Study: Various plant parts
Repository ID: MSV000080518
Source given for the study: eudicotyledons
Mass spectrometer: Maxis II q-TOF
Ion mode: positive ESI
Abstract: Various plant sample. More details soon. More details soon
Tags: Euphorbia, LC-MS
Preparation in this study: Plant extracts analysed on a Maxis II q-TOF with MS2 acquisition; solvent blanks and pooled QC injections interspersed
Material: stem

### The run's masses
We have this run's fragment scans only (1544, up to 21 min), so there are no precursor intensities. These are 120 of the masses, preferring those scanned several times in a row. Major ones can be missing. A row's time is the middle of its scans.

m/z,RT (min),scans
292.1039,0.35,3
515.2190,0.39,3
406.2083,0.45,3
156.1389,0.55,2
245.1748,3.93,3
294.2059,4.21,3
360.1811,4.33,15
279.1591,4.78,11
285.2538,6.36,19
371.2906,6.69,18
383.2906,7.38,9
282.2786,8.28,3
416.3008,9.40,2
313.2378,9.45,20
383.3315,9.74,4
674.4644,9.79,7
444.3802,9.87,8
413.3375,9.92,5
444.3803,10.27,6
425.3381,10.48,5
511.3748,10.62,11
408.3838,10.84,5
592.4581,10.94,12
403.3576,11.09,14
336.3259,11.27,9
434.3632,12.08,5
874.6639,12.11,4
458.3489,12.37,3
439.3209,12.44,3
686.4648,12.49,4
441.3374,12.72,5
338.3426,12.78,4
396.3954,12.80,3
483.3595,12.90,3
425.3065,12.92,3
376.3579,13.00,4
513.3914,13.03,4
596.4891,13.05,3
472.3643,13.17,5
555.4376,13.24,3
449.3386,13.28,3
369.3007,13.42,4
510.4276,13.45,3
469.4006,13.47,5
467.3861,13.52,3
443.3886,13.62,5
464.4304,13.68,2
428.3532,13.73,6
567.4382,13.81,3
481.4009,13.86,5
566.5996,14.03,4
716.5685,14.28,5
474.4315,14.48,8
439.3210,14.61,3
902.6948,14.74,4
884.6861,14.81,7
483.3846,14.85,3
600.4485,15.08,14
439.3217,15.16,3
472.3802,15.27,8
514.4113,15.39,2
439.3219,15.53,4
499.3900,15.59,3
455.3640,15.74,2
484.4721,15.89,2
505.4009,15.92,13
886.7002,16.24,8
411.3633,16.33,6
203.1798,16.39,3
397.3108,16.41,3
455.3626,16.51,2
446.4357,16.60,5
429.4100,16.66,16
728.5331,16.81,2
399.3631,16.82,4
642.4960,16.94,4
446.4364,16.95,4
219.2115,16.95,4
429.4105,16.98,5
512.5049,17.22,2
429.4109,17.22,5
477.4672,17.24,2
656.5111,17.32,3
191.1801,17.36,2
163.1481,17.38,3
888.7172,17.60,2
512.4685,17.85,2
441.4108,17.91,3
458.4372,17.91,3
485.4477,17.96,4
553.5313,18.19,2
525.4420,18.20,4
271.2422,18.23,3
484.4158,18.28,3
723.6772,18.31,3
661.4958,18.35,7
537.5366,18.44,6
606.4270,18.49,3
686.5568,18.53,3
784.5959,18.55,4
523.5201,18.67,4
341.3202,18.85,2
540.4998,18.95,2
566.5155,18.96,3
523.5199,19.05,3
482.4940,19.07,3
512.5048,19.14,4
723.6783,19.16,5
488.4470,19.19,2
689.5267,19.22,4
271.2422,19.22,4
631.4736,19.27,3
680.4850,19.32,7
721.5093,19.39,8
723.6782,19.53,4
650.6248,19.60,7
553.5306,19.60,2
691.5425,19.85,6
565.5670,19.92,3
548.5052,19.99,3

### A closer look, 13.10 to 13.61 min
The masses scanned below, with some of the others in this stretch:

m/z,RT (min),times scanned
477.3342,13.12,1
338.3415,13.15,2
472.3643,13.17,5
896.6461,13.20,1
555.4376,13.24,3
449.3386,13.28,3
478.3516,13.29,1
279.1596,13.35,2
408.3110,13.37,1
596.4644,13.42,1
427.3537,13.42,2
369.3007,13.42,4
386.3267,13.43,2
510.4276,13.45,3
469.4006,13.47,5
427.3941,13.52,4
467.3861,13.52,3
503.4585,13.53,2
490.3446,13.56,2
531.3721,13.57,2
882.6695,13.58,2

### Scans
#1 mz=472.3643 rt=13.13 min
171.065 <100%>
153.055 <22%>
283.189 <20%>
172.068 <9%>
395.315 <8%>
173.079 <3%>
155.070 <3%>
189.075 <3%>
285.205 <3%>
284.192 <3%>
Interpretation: Best ion formula, uncertain: C26H50NO6+.
Peak assignments: 153.055 C8H9O3+; 171.065 C8H11O4+; 283.189 C16H27O4+; 395.315 C24H43O4+ loss of C2H7NO2

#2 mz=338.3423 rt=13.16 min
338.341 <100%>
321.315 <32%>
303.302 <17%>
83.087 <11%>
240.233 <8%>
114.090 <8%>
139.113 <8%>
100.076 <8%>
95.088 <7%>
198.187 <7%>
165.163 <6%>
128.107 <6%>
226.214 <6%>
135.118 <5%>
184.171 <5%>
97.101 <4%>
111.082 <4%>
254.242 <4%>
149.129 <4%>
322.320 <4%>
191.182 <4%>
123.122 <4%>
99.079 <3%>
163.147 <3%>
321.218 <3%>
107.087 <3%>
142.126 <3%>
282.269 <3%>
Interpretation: A weak lead: FA 22:1 amide, C22H43NO, [M+H]+. This scan alone may not settle the call.
Peak assignments: 97.101 C7H13+; 100.076 C5H10NO+; 114.090 C6H12NO+; 128.107 C7H14NO+; 165.163 C12H21+; 240.233 C15H30NO+ loss of C7H14; 303.302 C22H39+ loss of H2O + NH3; 321.315 C22H41O+ loss of NH3; 338.341 C22H44NO+ (precursor)

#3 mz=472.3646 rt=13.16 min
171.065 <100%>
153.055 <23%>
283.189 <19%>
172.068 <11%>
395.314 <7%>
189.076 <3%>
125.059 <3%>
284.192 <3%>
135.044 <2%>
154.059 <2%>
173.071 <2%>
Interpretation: Best ion formula, uncertain: C26H50NO6+.
Peak assignments: 153.055 C8H9O3+; 171.065 C8H11O4+; 283.189 C16H27O4+; 395.314 C24H43O4+ loss of C2H7NO2

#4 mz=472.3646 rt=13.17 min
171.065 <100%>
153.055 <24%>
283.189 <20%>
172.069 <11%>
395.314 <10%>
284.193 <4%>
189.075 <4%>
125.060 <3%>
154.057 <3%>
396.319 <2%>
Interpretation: Best ion formula, uncertain: C26H50NO6+.
Peak assignments: 153.055 C8H9O3+; 171.065 C8H11O4+; 283.189 C16H27O4+; 395.314 C24H43O4+ loss of C2H7NO2

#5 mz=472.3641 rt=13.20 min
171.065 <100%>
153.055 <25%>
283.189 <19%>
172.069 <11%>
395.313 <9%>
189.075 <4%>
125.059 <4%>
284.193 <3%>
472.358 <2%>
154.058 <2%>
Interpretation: Best ion formula, uncertain: C26H50NO6+.
Peak assignments: 153.055 C8H9O3+; 171.065 C8H11O4+; 189.075 C8H13O5+; 283.189 C16H27O4+; 395.313 C24H43O4+ loss of C2H7NO2; 472.358 C26H50NO6+ (precursor)

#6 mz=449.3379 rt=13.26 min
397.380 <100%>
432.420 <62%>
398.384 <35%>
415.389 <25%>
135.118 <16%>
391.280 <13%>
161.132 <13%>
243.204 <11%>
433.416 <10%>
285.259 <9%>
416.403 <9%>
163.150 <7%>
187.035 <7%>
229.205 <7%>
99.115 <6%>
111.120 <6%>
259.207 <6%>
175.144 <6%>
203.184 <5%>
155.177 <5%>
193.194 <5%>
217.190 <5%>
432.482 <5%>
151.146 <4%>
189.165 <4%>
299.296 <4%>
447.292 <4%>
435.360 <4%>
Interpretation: Best ion formula, uncertain: C29H46NaO2+. This ion alone may not settle the call. Much of the strong signal is not assigned to this ion.

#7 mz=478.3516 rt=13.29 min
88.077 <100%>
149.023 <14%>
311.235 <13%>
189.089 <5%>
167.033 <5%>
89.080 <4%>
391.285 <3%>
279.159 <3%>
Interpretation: Best ion formula, uncertain: C28H48NO5+. Class: Steroids and steroid derivatives.
Peak assignments: 88.077 C4H10NO+; 149.023 C8H5O3+; 167.033 C8H7O4+
Structure candidates for C28H47NO5 [M+H]+, most likely first: CC(CCC(=O)N(CCO)CCO)C1CCC2C3C(=O)CC4CC(O)CCC4(C)C3CCC12C (in silico) (0.10); other (0.90)

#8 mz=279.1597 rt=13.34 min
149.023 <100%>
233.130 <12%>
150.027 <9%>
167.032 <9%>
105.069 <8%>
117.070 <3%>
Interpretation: C16H23O4+; most likely C16H22O4 as [M+H]+. No structure assigned. Class: Benzene and substituted derivatives.
Peak assignments: 105.069 C8H9+; 149.023 C8H5O3+

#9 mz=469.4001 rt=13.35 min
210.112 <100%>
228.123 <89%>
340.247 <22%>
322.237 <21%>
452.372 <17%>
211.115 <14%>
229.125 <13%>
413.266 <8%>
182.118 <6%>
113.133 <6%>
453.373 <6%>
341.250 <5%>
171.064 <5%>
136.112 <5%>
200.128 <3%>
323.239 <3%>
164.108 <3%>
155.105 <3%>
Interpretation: Best ion formula, uncertain: C27H53N2O4+.
Peak assignments: 113.133 C8H17+; 136.112 C9H14N+; 171.064 C8H11O4+; 182.118 C10H16NO2+; 210.112 C11H16NO3+; 228.123 C11H18NO4+; 340.247 C19H34NO4+; 452.372 C27H50NO4+ loss of NH3

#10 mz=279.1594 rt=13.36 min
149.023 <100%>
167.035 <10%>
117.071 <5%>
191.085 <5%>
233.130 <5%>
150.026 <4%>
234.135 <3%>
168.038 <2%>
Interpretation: C16H23O4+; most likely C16H22O4 as [M+H]+. No structure assigned.
Peak assignments: 149.023 C8H5O3+; 167.035 C8H7O4+; 191.085 C15H11+
Structure candidates for C16H22O4 [M+H]+, most likely first: Diisobutyl phthalate, CC(C)COC(=O)c1ccccc1C(=O)OCC(C)C (0.09); Dibutyl phthalate, CCCCOC(=O)c1ccccc1C(=O)OCCCC (0.06); other (0.85)

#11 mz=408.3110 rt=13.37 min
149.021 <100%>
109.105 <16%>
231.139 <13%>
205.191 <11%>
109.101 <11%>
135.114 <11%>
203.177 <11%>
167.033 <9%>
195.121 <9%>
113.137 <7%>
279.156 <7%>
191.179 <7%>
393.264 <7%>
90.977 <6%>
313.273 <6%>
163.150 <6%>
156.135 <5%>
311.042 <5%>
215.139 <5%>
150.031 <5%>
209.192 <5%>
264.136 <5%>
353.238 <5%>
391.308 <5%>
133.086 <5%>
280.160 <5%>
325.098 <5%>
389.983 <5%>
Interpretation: Best ion formula, uncertain: C24H42NO4+. Much of the strong signal is not assigned to this ion.

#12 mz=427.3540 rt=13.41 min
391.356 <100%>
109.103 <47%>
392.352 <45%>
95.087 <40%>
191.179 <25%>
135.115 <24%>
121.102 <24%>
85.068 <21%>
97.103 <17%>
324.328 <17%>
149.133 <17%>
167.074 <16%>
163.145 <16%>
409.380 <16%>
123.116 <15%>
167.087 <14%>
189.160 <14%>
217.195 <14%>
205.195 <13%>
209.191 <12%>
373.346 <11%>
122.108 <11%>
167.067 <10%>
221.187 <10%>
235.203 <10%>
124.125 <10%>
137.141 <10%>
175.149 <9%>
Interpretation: Best ion formula, uncertain: C29H47O2+. This scan alone may not settle the call.

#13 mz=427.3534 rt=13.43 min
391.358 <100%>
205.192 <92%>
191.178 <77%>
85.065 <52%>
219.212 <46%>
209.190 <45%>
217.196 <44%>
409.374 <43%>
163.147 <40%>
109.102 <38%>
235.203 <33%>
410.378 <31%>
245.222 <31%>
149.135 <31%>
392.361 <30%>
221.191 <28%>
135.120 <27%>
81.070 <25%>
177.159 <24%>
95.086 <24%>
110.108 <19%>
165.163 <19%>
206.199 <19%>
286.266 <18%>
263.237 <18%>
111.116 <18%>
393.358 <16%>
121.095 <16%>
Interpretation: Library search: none. No confident formula. Small ions: 111.116 C8H15+, 109.102 C8H13+, 95.086 C7H11+, 81.070 C6H9+.

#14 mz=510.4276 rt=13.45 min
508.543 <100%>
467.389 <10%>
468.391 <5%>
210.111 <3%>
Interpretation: Best ion formula, uncertain: C29H56N3O4+. This ion alone may not settle the call. Much of the strong signal is not assigned to this ion.

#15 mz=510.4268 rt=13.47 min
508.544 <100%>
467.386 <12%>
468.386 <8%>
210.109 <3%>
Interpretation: Best ion formula, uncertain: C29H56N3O4+. This ion alone may not settle the call. Much of the strong signal is not assigned to this ion.

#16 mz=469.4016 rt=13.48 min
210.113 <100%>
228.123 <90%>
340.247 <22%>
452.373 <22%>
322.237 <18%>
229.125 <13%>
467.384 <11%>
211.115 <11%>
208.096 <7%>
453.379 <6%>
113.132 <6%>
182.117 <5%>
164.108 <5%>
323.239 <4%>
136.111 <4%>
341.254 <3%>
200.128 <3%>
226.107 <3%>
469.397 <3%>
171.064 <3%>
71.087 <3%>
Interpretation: C27H53N2O4+; most likely C27H49NO4 as [M+NH4]+. No structure assigned. This scan alone may not settle the call.
Peak assignments: 113.132 C8H17+; 164.108 C10H14NO+; 182.117 C10H16NO2+; 208.096 C11H14NO3+; 210.113 C11H16NO3+; 228.123 C11H18NO4+; 340.247 C19H34NO4+; 452.373 C27H50NO4+ loss of NH3; 469.397 C27H53N2O4+ (precursor)

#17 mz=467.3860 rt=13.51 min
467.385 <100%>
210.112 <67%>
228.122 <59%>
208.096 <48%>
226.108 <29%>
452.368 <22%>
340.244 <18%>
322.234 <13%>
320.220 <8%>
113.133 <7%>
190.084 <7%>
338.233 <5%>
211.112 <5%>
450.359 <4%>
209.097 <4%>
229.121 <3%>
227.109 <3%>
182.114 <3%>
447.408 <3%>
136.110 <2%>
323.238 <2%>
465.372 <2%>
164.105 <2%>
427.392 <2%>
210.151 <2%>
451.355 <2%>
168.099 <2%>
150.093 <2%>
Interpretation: Best ion formula, uncertain: C32H51O2+. This scan alone may not settle the call. Much of the strong signal is not assigned to this ion.

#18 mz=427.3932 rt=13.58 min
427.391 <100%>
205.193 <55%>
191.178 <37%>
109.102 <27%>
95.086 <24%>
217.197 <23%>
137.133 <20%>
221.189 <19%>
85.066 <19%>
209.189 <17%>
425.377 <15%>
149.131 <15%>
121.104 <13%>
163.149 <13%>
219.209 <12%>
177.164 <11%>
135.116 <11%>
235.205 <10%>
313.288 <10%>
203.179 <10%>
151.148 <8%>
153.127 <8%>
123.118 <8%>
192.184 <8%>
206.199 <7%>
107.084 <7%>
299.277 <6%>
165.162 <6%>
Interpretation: C30H51O+; most likely C30H50O as [M+H]+. No structure assigned.

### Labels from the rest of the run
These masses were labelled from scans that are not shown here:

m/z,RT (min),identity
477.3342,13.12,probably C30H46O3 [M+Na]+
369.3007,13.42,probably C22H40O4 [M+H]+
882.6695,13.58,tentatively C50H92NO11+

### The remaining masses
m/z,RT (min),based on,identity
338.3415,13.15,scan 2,"tentatively FA 22:1 amide, C22H43NO [M+H]+, usually a lab contaminant"
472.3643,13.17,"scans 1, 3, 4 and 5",tentatively C26H50NO6+
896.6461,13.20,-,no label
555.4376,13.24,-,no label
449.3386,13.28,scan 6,tentatively C29H46NaO2+ (the spectrum may be mixed)
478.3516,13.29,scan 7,tentatively C28H48NO5+
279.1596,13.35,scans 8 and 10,probably C16H22O4 [M+H]+
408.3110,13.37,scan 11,tentatively C24H42NO4+ (the spectrum may be mixed)
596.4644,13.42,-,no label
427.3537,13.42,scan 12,tentatively C29H47O2+
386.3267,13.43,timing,probably [M+NH4]+ of the molecule that gives 369.3007 (C22H40O4)
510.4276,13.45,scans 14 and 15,tentatively C29H56N3O4+ (the spectrum may be mixed)
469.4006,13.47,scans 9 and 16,probably C27H49NO4 [M+NH4]+
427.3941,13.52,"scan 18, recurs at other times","probably C30H50O [M+H]+ (perhaps background, or a peak's tail)"
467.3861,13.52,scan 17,tentatively C32H51O2+ (the spectrum may be mixed)
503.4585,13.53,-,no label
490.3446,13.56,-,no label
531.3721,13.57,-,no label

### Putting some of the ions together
- At 13.42 min, 2 masses probably come from one molecule, C22H40O4: 369.3007 [M+H]+ and 386.3267 [M+NH4]+.